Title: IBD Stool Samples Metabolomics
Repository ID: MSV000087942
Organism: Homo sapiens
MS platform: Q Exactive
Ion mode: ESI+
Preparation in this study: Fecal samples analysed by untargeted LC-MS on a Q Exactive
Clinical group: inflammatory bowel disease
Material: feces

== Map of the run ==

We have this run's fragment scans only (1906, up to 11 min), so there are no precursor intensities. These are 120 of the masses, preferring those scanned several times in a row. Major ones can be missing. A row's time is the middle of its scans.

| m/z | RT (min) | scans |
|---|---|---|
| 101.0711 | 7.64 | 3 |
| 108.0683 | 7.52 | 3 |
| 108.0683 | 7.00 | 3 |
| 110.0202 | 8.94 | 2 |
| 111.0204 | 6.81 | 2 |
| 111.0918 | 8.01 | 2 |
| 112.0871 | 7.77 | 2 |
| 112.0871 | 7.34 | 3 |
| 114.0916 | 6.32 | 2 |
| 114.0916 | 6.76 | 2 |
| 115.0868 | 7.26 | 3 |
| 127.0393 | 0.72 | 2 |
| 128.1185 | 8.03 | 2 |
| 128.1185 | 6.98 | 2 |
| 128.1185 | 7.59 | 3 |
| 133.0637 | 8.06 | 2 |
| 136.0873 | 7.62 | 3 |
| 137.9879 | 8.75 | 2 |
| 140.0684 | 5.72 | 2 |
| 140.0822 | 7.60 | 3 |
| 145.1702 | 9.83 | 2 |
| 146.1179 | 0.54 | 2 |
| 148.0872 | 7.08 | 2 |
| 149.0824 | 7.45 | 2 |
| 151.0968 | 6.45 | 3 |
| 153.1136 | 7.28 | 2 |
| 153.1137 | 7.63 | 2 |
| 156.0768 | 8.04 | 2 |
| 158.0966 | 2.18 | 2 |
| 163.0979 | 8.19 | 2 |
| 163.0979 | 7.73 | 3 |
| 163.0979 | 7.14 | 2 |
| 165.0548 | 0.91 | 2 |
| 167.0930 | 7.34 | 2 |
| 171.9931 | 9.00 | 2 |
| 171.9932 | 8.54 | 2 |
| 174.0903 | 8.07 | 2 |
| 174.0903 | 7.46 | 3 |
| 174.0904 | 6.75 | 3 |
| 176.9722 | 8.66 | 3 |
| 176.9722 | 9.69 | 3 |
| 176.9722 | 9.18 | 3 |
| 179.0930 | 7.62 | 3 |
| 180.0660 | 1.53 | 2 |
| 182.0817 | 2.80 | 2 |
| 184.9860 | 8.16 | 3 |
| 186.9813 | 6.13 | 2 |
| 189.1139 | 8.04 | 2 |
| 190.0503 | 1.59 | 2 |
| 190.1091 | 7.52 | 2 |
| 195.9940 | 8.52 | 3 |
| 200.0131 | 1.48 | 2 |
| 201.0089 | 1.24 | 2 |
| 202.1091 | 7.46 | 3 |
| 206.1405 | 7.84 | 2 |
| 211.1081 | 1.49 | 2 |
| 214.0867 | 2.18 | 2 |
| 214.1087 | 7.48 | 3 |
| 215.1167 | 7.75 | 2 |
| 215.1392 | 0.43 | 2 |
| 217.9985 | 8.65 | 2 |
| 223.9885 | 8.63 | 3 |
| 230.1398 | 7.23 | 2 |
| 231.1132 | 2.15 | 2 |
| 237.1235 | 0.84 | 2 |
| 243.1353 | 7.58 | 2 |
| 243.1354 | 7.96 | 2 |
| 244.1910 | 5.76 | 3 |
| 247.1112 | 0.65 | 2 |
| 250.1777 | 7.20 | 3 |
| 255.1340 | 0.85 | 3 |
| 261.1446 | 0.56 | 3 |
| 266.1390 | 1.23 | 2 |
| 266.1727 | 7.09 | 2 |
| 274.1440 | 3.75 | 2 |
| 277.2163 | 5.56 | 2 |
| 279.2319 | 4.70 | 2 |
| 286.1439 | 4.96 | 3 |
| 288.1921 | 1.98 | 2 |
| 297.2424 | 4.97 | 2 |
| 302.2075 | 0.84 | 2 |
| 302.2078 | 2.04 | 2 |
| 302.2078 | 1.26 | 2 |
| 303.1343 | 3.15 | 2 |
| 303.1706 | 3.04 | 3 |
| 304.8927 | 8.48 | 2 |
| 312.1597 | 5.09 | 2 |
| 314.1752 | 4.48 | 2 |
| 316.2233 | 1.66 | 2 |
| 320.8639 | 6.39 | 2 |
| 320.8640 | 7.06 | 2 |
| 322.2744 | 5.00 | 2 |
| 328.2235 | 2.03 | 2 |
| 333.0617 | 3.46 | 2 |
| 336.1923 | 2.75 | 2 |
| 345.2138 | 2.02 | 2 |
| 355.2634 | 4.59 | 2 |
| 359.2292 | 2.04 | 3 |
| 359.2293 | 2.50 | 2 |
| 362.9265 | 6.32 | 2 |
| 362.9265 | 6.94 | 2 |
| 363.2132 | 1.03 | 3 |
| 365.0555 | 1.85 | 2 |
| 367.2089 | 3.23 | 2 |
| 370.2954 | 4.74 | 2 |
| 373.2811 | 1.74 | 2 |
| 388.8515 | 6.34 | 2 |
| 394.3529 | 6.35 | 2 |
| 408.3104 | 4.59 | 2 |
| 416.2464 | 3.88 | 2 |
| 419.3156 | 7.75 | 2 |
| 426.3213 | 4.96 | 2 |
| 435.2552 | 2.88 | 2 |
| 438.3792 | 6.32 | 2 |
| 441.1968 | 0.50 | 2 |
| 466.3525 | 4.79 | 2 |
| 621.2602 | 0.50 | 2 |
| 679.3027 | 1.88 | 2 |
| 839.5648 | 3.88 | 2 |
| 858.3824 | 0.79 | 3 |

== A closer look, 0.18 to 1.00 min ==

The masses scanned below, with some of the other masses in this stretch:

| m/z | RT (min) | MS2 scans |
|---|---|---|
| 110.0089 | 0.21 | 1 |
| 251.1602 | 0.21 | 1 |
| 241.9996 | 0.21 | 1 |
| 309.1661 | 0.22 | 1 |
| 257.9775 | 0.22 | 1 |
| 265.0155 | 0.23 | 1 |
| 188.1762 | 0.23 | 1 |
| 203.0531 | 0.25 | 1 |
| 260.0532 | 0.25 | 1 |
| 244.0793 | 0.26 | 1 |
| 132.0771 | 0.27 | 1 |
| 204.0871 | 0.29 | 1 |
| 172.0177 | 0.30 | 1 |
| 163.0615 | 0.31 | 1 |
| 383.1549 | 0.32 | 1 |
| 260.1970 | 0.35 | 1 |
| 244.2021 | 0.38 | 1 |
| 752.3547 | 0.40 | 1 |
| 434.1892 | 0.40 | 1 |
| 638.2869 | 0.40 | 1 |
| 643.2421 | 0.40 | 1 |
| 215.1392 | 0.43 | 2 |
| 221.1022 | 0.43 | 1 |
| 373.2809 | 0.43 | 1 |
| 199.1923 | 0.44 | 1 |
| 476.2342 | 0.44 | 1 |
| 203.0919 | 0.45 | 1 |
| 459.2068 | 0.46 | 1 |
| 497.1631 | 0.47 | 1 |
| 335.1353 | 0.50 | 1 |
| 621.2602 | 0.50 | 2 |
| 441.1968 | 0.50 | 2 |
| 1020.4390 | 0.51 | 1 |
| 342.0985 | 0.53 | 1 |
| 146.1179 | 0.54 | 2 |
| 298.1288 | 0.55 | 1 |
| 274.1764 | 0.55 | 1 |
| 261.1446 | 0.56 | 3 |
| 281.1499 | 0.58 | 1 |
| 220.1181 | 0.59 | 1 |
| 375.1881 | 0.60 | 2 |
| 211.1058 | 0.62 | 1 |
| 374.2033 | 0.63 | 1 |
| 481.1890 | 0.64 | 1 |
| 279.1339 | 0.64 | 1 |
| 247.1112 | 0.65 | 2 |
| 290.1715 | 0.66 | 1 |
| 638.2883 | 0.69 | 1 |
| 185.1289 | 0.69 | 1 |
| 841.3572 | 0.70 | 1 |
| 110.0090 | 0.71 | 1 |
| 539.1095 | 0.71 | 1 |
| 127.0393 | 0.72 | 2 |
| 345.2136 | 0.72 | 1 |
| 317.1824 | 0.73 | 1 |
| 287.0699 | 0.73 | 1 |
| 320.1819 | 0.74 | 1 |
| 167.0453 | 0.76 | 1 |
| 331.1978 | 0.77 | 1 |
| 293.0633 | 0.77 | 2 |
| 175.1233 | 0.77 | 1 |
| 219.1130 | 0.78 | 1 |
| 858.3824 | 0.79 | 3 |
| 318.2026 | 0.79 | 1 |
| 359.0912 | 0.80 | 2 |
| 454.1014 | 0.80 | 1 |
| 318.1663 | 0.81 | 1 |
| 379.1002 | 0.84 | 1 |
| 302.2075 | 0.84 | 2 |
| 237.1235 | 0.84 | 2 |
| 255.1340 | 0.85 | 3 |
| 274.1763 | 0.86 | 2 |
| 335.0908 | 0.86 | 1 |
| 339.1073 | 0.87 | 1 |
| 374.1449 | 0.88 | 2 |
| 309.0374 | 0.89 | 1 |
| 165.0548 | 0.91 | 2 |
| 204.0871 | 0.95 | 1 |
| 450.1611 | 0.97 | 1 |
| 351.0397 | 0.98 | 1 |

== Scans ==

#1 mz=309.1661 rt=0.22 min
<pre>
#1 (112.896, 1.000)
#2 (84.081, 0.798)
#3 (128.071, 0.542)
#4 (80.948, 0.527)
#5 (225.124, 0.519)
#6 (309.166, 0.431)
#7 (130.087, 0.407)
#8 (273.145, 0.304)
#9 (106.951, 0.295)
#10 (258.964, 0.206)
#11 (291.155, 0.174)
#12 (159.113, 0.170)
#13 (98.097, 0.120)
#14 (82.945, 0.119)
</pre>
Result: Ion formula C12H25N2O7+; adduct and structure open. Confidence 1.00.
Peaks:
309.166 C12H25N2O7+ (precursor)
291.155 C12H23N2O6+
273.145 C12H21N2O5+
225.124 C11H17N2O3+
159.113 C7H15N2O2+
130.087 C6H12NO2+
128.071 C6H10NO2+
98.097 C6H12N+
84.081 C5H10N+

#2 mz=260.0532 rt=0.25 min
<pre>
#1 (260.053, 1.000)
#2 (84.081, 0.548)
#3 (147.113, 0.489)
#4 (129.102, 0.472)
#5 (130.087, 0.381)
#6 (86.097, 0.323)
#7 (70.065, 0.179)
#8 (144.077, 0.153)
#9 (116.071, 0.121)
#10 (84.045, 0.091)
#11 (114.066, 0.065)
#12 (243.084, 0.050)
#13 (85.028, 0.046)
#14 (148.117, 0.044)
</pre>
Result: Best ion formula, uncertain: C6H15NO8P+. The call may need more than this one scan. Confidence 0.70.
Candidates for C6H14NO8P [M+H]+, with the chance of each:
0.46 glycero-3-phosphoserine, NC(COP(=O)(O)OCC(O)CO)C(=O)O
0.54 something else
Peaks:
260.053 C6H15NO8P+ (precursor)
130.087 C6H12NO2+
116.071 C5H10NO2+
86.097 C5H12N+
85.028 C4H5O2+
84.081 C5H10N+
84.045 C4H6NO+
70.065 C4H8N+

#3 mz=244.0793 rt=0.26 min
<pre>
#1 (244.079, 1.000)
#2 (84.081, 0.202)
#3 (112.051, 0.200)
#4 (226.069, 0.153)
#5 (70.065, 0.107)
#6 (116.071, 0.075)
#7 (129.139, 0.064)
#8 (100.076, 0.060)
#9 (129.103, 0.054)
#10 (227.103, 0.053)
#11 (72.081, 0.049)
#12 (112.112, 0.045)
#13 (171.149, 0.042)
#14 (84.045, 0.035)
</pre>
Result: Likely formula C8H15NO6 ([M+Na]+, ion C8H15NNaO6+). Confidence 0.85. Class: Organooxygen compounds.
Candidates for C8H15NO6 [M+Na]+, with the chance of each:
0.25 N-acetylglucosamine, CC(=O)NC1C(O)OC(CO)C(O)C1O
0.14 CN(C=O)C1C(O)OC(CO)C(O)C1O
0.09 N-Acetyl-D-Mannosamine, CC(=O)NC(C=O)C(O)C(O)C(O)CO
0.52 something else
Peaks:
244.079 C8H15NNaO6+ (precursor)
226.069 C8H13NNaO5+
116.071 C5H10NO2+
100.076 C5H10NO+
84.081 C5H10N+
84.045 C4H6NO+
72.081 C4H10N+
70.065 C4H8N+

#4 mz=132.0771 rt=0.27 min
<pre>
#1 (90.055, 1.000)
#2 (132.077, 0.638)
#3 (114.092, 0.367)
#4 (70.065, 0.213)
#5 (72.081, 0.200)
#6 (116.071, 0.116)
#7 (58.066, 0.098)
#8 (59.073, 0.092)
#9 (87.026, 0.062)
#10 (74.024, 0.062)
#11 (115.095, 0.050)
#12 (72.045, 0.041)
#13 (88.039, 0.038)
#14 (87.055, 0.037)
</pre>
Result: [M+H]+ of C4H9N3O2; best candidate, uncertain: Creatine, CN(CC(=O)O)C(=N)N. Confidence 0.68. Class: Carboxylic acids and derivatives.
Candidates for C4H9N3O2 [M+H]+, with the chance of each:
0.68 Creatine, CN(CC(=O)O)C(=N)N
0.32 something else
Peaks:
132.077 C4H10N3O2+ (precursor)
90.055 C3H8NO2+
74.024 C2H4NO2+
72.045 C3H6NO+
58.066 C3H8N+

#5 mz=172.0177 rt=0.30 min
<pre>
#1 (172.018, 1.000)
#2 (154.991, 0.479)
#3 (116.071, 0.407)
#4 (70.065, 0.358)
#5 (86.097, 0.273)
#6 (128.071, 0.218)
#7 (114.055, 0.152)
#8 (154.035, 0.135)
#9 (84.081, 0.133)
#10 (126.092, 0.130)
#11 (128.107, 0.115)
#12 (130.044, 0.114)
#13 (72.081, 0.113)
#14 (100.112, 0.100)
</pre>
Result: Precursor loses NH3 to 154.991. Formula: undetermined. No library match.

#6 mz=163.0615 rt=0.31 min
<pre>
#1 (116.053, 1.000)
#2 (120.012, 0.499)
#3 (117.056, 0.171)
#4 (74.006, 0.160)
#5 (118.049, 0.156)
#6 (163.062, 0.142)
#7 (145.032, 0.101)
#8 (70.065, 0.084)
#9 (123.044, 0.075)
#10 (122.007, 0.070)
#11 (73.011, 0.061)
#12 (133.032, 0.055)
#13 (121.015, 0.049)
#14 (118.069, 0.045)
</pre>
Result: [M+H]+ of C6H11NO2S; best candidate, uncertain: S-allyl-L-cysteine, C=CCSCC(N)C(=O)O. Confidence 0.53. Class: Carboxylic acids and derivatives. The selected precursor is its M+1 isotope peak.

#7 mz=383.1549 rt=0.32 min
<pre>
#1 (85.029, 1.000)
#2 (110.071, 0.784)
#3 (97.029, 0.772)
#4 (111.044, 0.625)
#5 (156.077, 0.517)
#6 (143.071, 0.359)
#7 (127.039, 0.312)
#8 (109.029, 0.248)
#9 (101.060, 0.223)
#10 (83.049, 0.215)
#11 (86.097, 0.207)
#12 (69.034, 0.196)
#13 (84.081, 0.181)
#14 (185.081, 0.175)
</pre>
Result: Small ions: 156.077 C6H10N3O2+, 143.071 C7H11O3+, 127.039 C6H7O3+, 111.044 C6H7O2+, 110.071 C5H8N3+, 109.029 C6H5O2+, 101.060 C5H9O2+, 97.029 C5H5O2+, 86.097 C5H12N+, 85.029 C4H5O2+, 84.081 C5H10N+, 83.049 C5H7O+, 69.034 C4H5O+. Commonly read as 110.071 (histidine immonium), 86.097 (leucine or isoleucine immonium), 84.081 (lysine or pipecolate immonium), though other structures fit. Formula: undetermined. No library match.

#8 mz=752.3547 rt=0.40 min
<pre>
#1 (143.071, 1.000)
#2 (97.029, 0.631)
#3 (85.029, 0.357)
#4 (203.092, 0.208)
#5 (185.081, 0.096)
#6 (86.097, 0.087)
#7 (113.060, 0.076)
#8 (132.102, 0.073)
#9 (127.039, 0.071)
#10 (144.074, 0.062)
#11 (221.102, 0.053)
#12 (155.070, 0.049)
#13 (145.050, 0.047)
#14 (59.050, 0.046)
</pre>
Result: Formula candidates: C30H58NO20+ 0.59; C41H51N3NaO9+ 0.11. Assuming C30H58NO20+: assigned ions: 221.102 C9H17O6+, 203.092 C9H15O5+, 185.081 C9H13O4+, 155.070 C8H11O3+, 145.050 C6H9O4+, 143.071 C7H11O3+, 127.039 C6H7O3+, 113.060 C6H9O2+, 97.029 C5H5O2+, 85.029 C4H5O2+, 59.050 C3H7O+. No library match.

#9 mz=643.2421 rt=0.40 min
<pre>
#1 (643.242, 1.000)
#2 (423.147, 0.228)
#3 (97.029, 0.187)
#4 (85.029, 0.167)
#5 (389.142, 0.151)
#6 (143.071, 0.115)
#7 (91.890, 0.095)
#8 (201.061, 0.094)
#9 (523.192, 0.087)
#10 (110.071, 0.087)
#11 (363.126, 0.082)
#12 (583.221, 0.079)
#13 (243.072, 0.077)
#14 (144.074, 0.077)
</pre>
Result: Precursor loses C2H4O2 to 583.221. Small ions: 143.071 C7H11O3+, 110.071 C5H8N3+, 97.029 C5H5O2+, 85.029 C4H5O2+. Commonly read as 110.071 (histidine immonium), though other structures fit. Formula: undetermined. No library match.

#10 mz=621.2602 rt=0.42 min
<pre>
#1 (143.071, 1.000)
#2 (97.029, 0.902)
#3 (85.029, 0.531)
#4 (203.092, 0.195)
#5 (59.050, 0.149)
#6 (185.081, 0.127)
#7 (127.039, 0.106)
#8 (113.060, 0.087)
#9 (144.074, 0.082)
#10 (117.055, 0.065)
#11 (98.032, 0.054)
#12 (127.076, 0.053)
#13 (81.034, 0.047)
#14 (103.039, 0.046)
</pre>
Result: Best ion formula, uncertain: C24H45O18+. Confidence 0.81. Class: Organooxygen compounds.
Peaks:
203.092 C9H15O5+
185.081 C9H13O4+
143.071 C7H11O3+
127.076 C7H11O2+
127.039 C6H7O3+
117.055 C5H9O3+
113.060 C6H9O2+
103.039 C4H7O3+
97.029 C5H5O2+
85.029 C4H5O2+
81.034 C5H5O+
59.050 C3H7O+

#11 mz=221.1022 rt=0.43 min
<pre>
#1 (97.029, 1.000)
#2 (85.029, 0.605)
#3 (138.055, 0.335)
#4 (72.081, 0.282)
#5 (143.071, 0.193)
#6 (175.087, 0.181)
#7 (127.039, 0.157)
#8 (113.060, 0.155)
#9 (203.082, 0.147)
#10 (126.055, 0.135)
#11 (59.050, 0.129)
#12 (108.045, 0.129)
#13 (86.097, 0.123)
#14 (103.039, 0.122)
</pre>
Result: Precursor loses C6H10O5 to 59.050. Small ions: 143.071 C7H11O3+, 138.055 C7H8NO2+, 126.055 C6H8NO2+, 113.060 C6H9O2+, 108.045 C6H6NO+, 103.039 C4H7O3+, 86.097 C5H12N+, 85.029 C4H5O2+, 72.081 C4H10N+, 59.050 C3H7O+. Formula: undetermined. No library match.

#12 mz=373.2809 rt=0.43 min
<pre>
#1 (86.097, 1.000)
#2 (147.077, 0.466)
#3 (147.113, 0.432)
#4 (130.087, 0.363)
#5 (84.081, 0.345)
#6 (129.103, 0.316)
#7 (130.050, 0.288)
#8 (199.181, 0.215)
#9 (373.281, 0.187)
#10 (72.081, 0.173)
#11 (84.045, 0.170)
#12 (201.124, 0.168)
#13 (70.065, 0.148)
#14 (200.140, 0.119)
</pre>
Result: [M+H]+ of C18H36N4O4; a weak lead is leucylisoleucyllysine, CCC(C)C(NC(=O)C(N)CC(C)C)C(=O)NC(CCCCN)C(=O)O or something close to it. Confidence 0.52. Class: Polypeptides.
Peaks:
373.281 C18H37N4O4+ (precursor)
201.124 C9H17N2O3+
200.140 C9H18N3O2+
199.181 C11H23N2O+
147.113 C6H15N2O2+
147.077 C5H11N2O3+
130.087 C6H12NO2+
130.050 C5H8NO3+
129.103 C6H13N2O+
86.097 C5H12N+
84.081 C5H10N+
84.045 C4H6NO+
72.081 C4H10N+
70.065 C4H8N+

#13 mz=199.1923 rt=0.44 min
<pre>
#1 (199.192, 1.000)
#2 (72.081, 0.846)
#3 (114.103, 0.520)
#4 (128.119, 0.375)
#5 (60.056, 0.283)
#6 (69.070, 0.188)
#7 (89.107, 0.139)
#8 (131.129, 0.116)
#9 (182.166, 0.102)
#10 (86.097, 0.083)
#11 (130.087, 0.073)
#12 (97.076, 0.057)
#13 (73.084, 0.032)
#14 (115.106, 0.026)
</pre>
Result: [M+H]+ of C10H22N4; best candidate, uncertain: 1-(4-aminobutyl)-2-(3-methylbut-2-enyl)guanidine, CC(C)=CCNC(=N)NCCCCN. Confidence 0.54. Class: Organonitrogen compounds.
Candidates for C10H22N4 [M+H]+, with the chance of each:
0.54 1-(4-aminobutyl)-2-(3-methylbut-2-enyl)guanidine, CC(C)=CCNC(=N)NCCCCN
0.04 C=CC(C)(C)NC(=N)NCCCCN (in silico)
0.42 something else
Peaks:
199.192 C10H23N4+ (precursor)
182.166 C10H20N3+
131.129 C5H15N4+
128.119 C6H14N3+
114.103 C5H12N3+
97.076 C5H9N2+
89.107 C4H13N2+
86.097 C5H12N+
72.081 C4H10N+
69.070 C5H9+

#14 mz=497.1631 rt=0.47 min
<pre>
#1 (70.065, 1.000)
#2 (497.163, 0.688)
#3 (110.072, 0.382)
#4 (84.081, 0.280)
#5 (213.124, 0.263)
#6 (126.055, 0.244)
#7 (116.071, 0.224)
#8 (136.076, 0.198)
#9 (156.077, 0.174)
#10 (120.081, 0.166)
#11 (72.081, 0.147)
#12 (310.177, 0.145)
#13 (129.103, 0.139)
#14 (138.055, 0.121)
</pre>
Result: Small ions: 156.077 C6H10N3O2+, 138.055 C7H8NO2+, 136.076 C8H10NO+, 129.103 C6H13N2O+, 126.055 C6H8NO2+, 120.081 C8H10N+, 116.071 C5H10NO2+, 110.072 C5H8N3+, 84.081 C5H10N+, 72.081 C4H10N+, 70.065 C4H8N+. Commonly read as 136.076 (tyrosine immonium), 120.081 (phenylalanine immonium), 110.072 (histidine immonium), though other structures fit. Formula: undetermined. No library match.

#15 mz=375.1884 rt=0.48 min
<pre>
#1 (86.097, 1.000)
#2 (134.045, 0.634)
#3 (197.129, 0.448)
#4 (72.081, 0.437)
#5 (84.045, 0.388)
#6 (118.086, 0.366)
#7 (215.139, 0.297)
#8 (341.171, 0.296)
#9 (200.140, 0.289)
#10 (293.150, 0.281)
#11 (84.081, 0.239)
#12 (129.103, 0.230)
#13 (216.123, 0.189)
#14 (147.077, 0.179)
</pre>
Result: [M+H]+ of C15H26N4O7; a weak lead is Leu-Asp-Gln, CC(C)CC(N)C(=O)NC(CC(=O)O)C(=O)NC(CCC(N)=O)C(=O)O or something close to it. Confidence 0.52.
Peaks:
216.123 C10H18NO4+
215.139 C10H19N2O3+
200.140 C9H18N3O2+
197.129 C10H17N2O2+
147.077 C5H11N2O3+
134.045 C4H8NO4+
129.103 C6H13N2O+
118.086 C5H12NO2+
86.097 C5H12N+
84.081 C5H10N+
84.045 C4H6NO+
72.081 C4H10N+

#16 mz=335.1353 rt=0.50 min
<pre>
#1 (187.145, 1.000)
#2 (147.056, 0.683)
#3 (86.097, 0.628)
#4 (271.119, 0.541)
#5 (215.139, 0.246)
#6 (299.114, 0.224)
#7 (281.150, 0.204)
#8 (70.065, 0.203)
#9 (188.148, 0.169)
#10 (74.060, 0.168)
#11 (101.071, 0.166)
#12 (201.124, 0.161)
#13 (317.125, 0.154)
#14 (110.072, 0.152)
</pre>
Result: Best ion formula, uncertain: C15H19N4O5+. Confidence 0.70.
Peaks:
317.125 C15H17N4O4+
299.114 C15H15N4O3+
271.119 C14H15N4O2+
147.056 C8H7N2O+
110.072 C5H8N3+
101.071 C4H9N2O+
86.097 C5H12N+
74.060 C3H8NO+
70.065 C4H8N+

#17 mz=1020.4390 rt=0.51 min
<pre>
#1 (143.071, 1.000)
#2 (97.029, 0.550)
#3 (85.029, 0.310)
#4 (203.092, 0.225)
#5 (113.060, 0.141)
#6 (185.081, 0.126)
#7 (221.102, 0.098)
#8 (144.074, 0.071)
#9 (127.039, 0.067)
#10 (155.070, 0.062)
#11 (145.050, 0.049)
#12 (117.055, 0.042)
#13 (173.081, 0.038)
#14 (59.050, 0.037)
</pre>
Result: Small ions: 155.070 C8H11O3+, 143.071 C7H11O3+, 127.039 C6H7O3+, 113.060 C6H9O2+, 97.029 C5H5O2+, 85.029 C4H5O2+. Formula: undetermined. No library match.

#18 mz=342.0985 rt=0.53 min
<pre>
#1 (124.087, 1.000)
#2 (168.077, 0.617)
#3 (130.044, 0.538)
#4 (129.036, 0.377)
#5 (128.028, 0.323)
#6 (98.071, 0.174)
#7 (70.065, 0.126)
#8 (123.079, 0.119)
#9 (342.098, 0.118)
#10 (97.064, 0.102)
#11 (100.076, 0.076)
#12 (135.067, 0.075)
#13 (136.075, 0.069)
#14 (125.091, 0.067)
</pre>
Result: Small ions: 168.077 C7H10N3O2+, 135.067 C6H7N4+, 124.087 C6H10N3+, 100.076 C5H10NO+, 98.071 C4H8N3+, 70.065 C4H8N+. Formula: undetermined. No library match.

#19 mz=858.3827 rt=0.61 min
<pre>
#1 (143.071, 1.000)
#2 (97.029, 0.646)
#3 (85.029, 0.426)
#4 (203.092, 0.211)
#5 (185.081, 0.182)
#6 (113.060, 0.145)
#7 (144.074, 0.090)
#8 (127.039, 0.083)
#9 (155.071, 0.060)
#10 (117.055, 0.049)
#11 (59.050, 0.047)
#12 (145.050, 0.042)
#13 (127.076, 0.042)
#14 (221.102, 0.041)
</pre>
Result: Best ion formula, uncertain: C33H64NO24+. Confidence 0.58.
Peaks:
221.102 C9H17O6+
203.092 C9H15O5+
185.081 C9H13O4+
155.071 C8H11O3+
145.050 C6H9O4+
143.071 C7H11O3+
127.076 C7H11O2+
127.039 C6H7O3+
117.055 C5H9O3+
113.060 C6H9O2+
97.029 C5H5O2+
85.029 C4H5O2+
59.050 C3H7O+

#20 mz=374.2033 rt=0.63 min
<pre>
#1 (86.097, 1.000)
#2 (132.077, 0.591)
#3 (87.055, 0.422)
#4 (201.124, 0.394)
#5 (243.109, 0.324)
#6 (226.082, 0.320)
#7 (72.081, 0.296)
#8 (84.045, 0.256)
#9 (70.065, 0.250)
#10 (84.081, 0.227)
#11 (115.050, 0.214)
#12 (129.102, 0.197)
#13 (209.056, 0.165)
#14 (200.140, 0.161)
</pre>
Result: [M+H]+ of C15H27N5O6; a weak lead is Asn-Gln-Ile, CCC(C)C(NC(=O)C(CCC(N)=O)NC(=O)C(N)CC(N)=O)C(=O)O or something close to it. Confidence 0.50.
Candidates for C15H27N5O6 [M+H]+, with the chance of each:
0.20 Asn-Gln-Ile, CCC(C)C(NC(=O)C(CCC(N)=O)NC(=O)C(N)CC(N)=O)C(=O)O
0.11 Asn-Gln-Leu, CC(C)CC(NC(=O)C(CCC(N)=O)NC(=O)C(N)CC(N)=O)C(=O)O
0.69 something else
Peaks:
243.109 C9H15N4O4+
226.082 C9H12N3O4+
201.124 C9H17N2O3+
200.140 C9H18N3O2+
132.077 C4H10N3O2+
129.102 C6H13N2O+
115.050 C4H7N2O2+
87.055 C3H7N2O+
86.097 C5H12N+
84.081 C5H10N+
84.045 C4H6NO+
72.081 C4H10N+
70.065 C4H8N+

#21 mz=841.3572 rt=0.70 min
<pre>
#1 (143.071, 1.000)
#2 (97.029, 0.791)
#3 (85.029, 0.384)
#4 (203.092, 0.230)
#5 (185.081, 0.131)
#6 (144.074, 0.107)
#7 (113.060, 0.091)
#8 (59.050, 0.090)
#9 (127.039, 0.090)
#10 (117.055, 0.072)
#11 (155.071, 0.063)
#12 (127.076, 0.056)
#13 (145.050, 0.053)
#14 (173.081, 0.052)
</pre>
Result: Small ions: 173.081 C8H13O4+, 155.071 C8H11O3+, 145.050 C6H9O4+, 143.071 C7H11O3+, 127.076 C7H11O2+, 127.039 C6H7O3+, 117.055 C5H9O3+, 113.060 C6H9O2+, 97.029 C5H5O2+, 85.029 C4H5O2+, 59.050 C3H7O+. Formula: undetermined. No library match.

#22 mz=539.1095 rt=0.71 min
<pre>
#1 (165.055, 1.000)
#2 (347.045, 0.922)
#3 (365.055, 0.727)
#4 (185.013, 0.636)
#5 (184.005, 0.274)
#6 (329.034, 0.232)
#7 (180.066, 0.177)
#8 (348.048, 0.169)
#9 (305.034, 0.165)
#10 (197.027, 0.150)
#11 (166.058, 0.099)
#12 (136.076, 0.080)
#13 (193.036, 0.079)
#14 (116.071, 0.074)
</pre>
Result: Small ions: 136.076 C8H10NO+, 116.071 C5H10NO2+. Formula: undetermined. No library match.

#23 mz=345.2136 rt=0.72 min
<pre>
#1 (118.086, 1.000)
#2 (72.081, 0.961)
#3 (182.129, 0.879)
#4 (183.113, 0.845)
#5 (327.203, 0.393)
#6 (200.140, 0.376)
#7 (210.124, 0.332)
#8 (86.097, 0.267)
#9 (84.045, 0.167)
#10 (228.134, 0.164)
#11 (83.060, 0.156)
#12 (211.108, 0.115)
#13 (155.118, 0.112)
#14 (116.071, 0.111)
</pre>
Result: [M+H]+ of C15H28N4O5; a weak lead is Gln-Val-Val, CC(C)C(NC(=O)C(NC(=O)C(N)CCC(N)=O)C(C)C)C(=O)O or something close to it. Confidence 0.51.
Candidates for C15H28N4O5 [M+H]+, with the chance of each:
0.39 Gln-Val-Val, CC(C)C(NC(=O)C(NC(=O)C(N)CCC(N)=O)C(C)C)C(=O)O
0.61 something else
Peaks:
327.203 C15H27N4O4+
228.134 C10H18N3O3+
211.108 C10H15N2O3+
210.124 C10H16N3O2+
200.140 C9H18N3O2+
183.113 C9H15N2O2+
182.129 C9H16N3O+
155.118 C8H15N2O+
118.086 C5H12NO2+
116.071 C5H10NO2+
86.097 C5H12N+
84.045 C4H6NO+
83.060 C4H7N2+
72.081 C4H10N+

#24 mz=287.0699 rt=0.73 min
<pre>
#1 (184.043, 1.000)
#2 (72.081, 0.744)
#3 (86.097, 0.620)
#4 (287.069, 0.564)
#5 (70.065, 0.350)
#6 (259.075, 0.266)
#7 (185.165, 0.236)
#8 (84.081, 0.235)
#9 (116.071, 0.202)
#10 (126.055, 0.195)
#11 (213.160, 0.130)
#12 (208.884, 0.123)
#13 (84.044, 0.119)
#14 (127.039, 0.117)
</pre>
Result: Best ion formula, uncertain: C11H15N2O5S+. Confidence 0.74.
Peaks:
287.069 C11H15N2O5S+ (precursor)
259.075 C10H15N2O4S+
184.043 C8H10NO2S+
127.039 C6H7O3+
126.055 C6H8NO2+
116.071 C5H10NO2+
86.097 C5H12N+
84.081 C5H10N+
84.044 C4H6NO+
72.081 C4H10N+
70.065 C4H8N+

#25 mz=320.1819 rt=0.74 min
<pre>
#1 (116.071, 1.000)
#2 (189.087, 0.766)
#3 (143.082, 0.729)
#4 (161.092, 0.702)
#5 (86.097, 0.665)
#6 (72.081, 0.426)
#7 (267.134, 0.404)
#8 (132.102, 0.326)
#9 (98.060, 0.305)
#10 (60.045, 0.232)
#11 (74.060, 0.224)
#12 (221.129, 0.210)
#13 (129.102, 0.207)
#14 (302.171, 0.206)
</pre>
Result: Likely formula C13H25N3O6 ([M+H]+, ion C13H26N3O6+). Confidence 0.97. Class: Carboxylic acids and derivatives.
Candidates for C13H25N3O6 [M+H]+, with the chance of each:
0.11 Ser-Thr-Ile, CCC(C)C(NC(=O)C(NC(=O)C(N)CO)C(C)O)C(=O)O
0.09 Ser-Thr-Leu, CC(C)CC(NC(=O)C(NC(=O)C(N)CO)C(C)O)C(=O)O
0.80 something else
Peaks:
302.171 C13H24N3O5+
267.134 C13H19N2O4+
221.129 C12H17N2O2+
189.087 C7H13N2O4+
161.092 C6H13N2O3+
143.082 C6H11N2O2+
132.102 C6H14NO2+
129.102 C6H13N2O+
116.071 C5H10NO2+
98.060 C5H8NO+
86.097 C5H12N+
74.060 C3H8NO+
72.081 C4H10N+
60.045 C2H6NO+

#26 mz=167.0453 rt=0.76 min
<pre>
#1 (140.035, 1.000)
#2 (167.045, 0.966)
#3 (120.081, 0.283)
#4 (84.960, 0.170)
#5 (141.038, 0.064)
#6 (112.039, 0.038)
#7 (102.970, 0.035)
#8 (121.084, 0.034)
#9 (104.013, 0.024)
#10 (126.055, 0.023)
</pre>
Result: Likely formula C7H6N2O3 ([M+H]+, ion C7H7N2O3+). Confidence 0.96. Class: Pyridines and derivatives.
Candidates for C7H6N2O3 [M+H]+, with the chance of each:
0.12 6-carbamoylpyridine-2-carboxylic acid, NC(=O)c1cccc(C(=O)O)n1
0.08 2-carbamoylpyridine-4-carboxylic acid, NC(=O)c1cc(C(=O)O)ccn1
0.80 something else
Peaks:
167.045 C7H7N2O3+ (precursor)
140.035 C6H6NO3+

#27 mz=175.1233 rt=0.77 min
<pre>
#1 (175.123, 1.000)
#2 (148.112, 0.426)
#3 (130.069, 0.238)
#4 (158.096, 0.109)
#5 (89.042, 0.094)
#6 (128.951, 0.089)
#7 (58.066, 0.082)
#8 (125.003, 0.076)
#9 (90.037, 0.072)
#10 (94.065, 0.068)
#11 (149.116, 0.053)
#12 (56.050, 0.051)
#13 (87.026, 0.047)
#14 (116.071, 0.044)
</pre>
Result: Ion formula C11H15N2+; adduct and structure open. May be an in-source fragment. Confidence 0.97.
Peaks:
175.123 C11H15N2+ (precursor)
158.096 C11H12N+
148.112 C10H14N+
94.065 C6H8N+
58.066 C3H8N+
56.050 C3H6N+

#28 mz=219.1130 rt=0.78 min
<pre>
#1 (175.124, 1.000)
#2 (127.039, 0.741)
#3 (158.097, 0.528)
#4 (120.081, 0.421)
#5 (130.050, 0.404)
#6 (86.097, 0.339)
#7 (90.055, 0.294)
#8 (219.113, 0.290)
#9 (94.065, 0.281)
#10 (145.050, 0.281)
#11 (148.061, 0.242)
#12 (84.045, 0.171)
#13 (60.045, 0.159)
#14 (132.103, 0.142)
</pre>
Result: Likely formula C12H14N2O2 ([M+H]+, ion C12H15N2O2+). Confidence 0.83.
Peaks:
219.113 C12H15N2O2+ (precursor)
175.124 C11H15N2+
158.097 C11H12N+
120.081 C8H10N+
94.065 C6H8N+
90.055 C3H8NO2+
84.045 C4H6NO+
60.045 C2H6NO+

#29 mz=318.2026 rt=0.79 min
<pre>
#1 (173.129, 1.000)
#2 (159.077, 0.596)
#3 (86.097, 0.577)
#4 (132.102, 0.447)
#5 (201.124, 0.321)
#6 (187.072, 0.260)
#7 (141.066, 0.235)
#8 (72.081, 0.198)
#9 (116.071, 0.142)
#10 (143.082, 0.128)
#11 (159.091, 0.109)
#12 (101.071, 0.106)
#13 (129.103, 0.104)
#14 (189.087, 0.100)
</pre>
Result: Likely formula C14H27N3O5 ([M+H]+, ion C14H28N3O5+). Confidence 0.98. Class: Polypeptides.
Candidates for C14H27N3O5 [M+H]+, with the chance of each:
0.16 Thr-Val-Val, CC(C)C(NC(=O)C(NC(=O)C(N)C(C)O)C(C)C)C(=O)O
0.03 Ser-Leu-Val, CC(C)CC(NC(=O)C(N)CO)C(=O)NC(C(=O)O)C(C)C
0.81 something else
Peaks:
201.124 C9H17N2O3+
189.087 C7H13N2O4+
187.072 C7H11N2O4+
173.129 C8H17N2O2+
159.091 C10H11N2+
159.077 C6H11N2O3+
143.082 C6H11N2O2+
141.066 C6H9N2O2+
132.102 C6H14NO2+
129.103 C6H13N2O+
116.071 C5H10NO2+
101.071 C4H9N2O+
86.097 C5H12N+
72.081 C4H10N+

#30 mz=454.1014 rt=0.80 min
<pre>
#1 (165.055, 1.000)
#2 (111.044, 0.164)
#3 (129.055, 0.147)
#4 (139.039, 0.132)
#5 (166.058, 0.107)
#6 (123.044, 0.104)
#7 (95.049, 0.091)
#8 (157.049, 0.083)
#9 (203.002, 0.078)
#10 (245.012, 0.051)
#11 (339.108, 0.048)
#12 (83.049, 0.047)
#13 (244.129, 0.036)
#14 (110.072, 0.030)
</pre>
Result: Small ions: 139.039 C7H7O3+, 129.055 C6H9O3+, 123.044 C7H7O2+, 111.044 C6H7O2+, 95.049 C6H7O+. Formula candidates: C19H21ClN3O8+ 0.44. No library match.

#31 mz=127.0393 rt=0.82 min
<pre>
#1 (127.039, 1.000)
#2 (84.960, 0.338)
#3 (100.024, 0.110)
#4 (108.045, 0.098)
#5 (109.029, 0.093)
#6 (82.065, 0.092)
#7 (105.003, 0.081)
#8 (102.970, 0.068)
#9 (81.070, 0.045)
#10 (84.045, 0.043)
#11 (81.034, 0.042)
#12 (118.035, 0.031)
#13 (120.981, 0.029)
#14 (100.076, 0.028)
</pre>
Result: Ion formula C6H7O3+; adduct and structure open.

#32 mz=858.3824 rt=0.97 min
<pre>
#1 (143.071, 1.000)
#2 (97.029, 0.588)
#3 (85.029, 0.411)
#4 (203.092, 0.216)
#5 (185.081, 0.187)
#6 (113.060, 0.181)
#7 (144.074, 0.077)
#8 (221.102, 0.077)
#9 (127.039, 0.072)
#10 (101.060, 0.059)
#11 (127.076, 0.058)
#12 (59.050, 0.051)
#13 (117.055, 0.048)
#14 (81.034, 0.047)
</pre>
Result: Best ion formula, uncertain: C33H64NO24+. Confidence 0.58.
Peaks:
221.102 C9H17O6+
203.092 C9H15O5+
185.081 C9H13O4+
143.071 C7H11O3+
127.076 C7H11O2+
127.039 C6H7O3+
117.055 C5H9O3+
113.060 C6H9O2+
101.060 C5H9O2+
97.029 C5H5O2+
85.029 C4H5O2+
81.034 C5H5O+
59.050 C3H7O+

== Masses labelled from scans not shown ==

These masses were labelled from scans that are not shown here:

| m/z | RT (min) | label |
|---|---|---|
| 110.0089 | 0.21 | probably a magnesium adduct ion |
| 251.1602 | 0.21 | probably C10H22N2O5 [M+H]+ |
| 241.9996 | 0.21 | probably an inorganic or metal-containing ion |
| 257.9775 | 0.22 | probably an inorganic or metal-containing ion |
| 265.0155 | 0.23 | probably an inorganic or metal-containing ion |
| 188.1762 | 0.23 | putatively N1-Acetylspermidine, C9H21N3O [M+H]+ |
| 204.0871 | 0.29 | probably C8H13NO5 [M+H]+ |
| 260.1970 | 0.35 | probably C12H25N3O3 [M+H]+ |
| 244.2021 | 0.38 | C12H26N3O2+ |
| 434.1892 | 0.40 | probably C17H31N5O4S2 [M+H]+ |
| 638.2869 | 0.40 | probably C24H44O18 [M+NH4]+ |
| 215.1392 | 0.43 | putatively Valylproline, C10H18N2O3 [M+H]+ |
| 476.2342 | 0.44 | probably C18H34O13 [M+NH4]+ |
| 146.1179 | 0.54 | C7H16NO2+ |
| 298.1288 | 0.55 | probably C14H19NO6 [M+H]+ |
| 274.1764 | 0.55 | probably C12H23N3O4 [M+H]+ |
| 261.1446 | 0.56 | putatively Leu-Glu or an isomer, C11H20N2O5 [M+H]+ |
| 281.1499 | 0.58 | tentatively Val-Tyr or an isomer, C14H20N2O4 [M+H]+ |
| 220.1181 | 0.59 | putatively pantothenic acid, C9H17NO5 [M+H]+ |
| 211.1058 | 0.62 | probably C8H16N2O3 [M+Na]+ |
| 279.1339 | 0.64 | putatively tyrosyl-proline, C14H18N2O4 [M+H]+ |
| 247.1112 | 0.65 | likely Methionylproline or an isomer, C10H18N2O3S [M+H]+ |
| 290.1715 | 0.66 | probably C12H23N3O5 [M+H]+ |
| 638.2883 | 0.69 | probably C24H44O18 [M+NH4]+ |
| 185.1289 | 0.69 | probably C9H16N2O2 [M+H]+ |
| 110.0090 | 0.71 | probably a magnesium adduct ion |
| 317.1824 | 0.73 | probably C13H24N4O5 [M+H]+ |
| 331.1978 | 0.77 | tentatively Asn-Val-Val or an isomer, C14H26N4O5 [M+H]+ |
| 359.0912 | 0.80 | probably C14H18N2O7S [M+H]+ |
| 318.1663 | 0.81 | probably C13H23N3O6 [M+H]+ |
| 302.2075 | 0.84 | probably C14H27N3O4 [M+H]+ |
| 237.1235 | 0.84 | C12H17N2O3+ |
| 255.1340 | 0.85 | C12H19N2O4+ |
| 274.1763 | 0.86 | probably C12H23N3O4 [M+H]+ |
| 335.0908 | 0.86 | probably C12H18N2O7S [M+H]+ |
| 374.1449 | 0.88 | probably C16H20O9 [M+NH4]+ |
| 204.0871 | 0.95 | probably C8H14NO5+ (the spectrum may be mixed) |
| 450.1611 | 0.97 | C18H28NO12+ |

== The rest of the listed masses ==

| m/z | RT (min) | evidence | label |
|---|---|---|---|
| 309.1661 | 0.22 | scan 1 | C12H25N2O7+ |
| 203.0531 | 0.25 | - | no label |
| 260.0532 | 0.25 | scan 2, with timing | tentatively C6H15NO8P+, though it may just be [M+K]+ of the molecule that gives 244.0793 (C8H15NO6) |
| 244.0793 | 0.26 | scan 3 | probably C8H15NO6 [M+Na]+ |
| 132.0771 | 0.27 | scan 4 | tentatively Creatine, C4H9N3O2 [M+H]+ |
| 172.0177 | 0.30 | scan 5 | no label |
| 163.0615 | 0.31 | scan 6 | perhaps an isotope peak of C6H12NO2S+ |
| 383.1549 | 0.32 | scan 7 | no label |
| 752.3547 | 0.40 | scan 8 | no label |
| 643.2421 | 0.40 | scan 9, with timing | probably [M+Na]+ of the molecule that gives 638.2869 (C24H44O18) |
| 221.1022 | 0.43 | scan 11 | no label |
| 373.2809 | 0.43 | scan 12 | tentatively leucylisoleucyllysine or an isomer, C18H36N4O4 [M+H]+ |
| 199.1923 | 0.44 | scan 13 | tentatively 1-(4-aminobutyl)-2-(3-methylbut-2-enyl)guanidine, C10H22N4 [M+H]+ |
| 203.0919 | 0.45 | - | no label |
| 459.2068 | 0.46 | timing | probably [M+H]+ of the molecule that gives 476.2342 (C18H34O13) |
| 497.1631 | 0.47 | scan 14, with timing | probably [M+K]+ of the molecule that gives 476.2342 (C18H34O13) |
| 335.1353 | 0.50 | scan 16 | tentatively C15H19N4O5+ |
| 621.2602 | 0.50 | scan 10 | tentatively C24H45O18+ |
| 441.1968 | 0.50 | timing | probably [M+H-H2O]+ of the molecule that gives 476.2342 (C18H34O13) |
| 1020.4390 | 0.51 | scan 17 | no label |
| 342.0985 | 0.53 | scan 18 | no label |
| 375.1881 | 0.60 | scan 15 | tentatively Leu-Asp-Gln or an isomer, C15H26N4O7 [M+H]+ |
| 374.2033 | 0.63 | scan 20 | tentatively Asn-Gln-Ile or an isomer, C15H27N5O6 [M+H]+ |
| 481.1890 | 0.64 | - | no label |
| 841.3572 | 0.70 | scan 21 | no label |
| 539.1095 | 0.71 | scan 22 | no label |
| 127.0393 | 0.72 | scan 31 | probably C6H7O3+ |
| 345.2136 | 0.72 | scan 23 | tentatively Gln-Val-Val or an isomer, C15H28N4O5 [M+H]+ |
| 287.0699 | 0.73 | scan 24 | tentatively C11H15N2O5S+ |
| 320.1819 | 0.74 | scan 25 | probably C13H25N3O6 [M+H]+ |
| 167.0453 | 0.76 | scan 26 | probably C7H6N2O3 [M+H]+ |
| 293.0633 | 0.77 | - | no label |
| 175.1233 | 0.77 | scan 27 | probably C11H15N2+ |
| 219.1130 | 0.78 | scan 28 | probably C12H14N2O2 [M+H]+ |
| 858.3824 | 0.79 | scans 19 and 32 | tentatively C33H64NO24+ |
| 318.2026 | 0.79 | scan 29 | probably C14H27N3O5 [M+H]+ |
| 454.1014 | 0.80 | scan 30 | no label |
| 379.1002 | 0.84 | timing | probably [M+Na]+ of the molecule that gives 374.1449 (C16H20O9) |
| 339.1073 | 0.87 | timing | probably [M+H-H2O]+ of the molecule that gives 374.1449 (C16H20O9) |
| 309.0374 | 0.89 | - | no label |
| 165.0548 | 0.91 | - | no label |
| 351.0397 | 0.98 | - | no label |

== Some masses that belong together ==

- At 0.40 min, 2 masses probably come from one molecule, C24H44O18: 638.2869 [M+NH4]+ and 643.2421 [M+Na]+.
- At 0.44 min, 4 masses probably come from one molecule, C18H34O13: 476.2342 [M+NH4]+, 459.2068 [M+H]+, 497.1631 [M+K]+ and 441.1968 [M+H-H2O]+.
- At 0.88 min, 3 masses probably come from one molecule, C16H20O9: 374.1449 [M+NH4]+, 379.1002 [M+Na]+ and 339.1073 [M+H-H2O]+.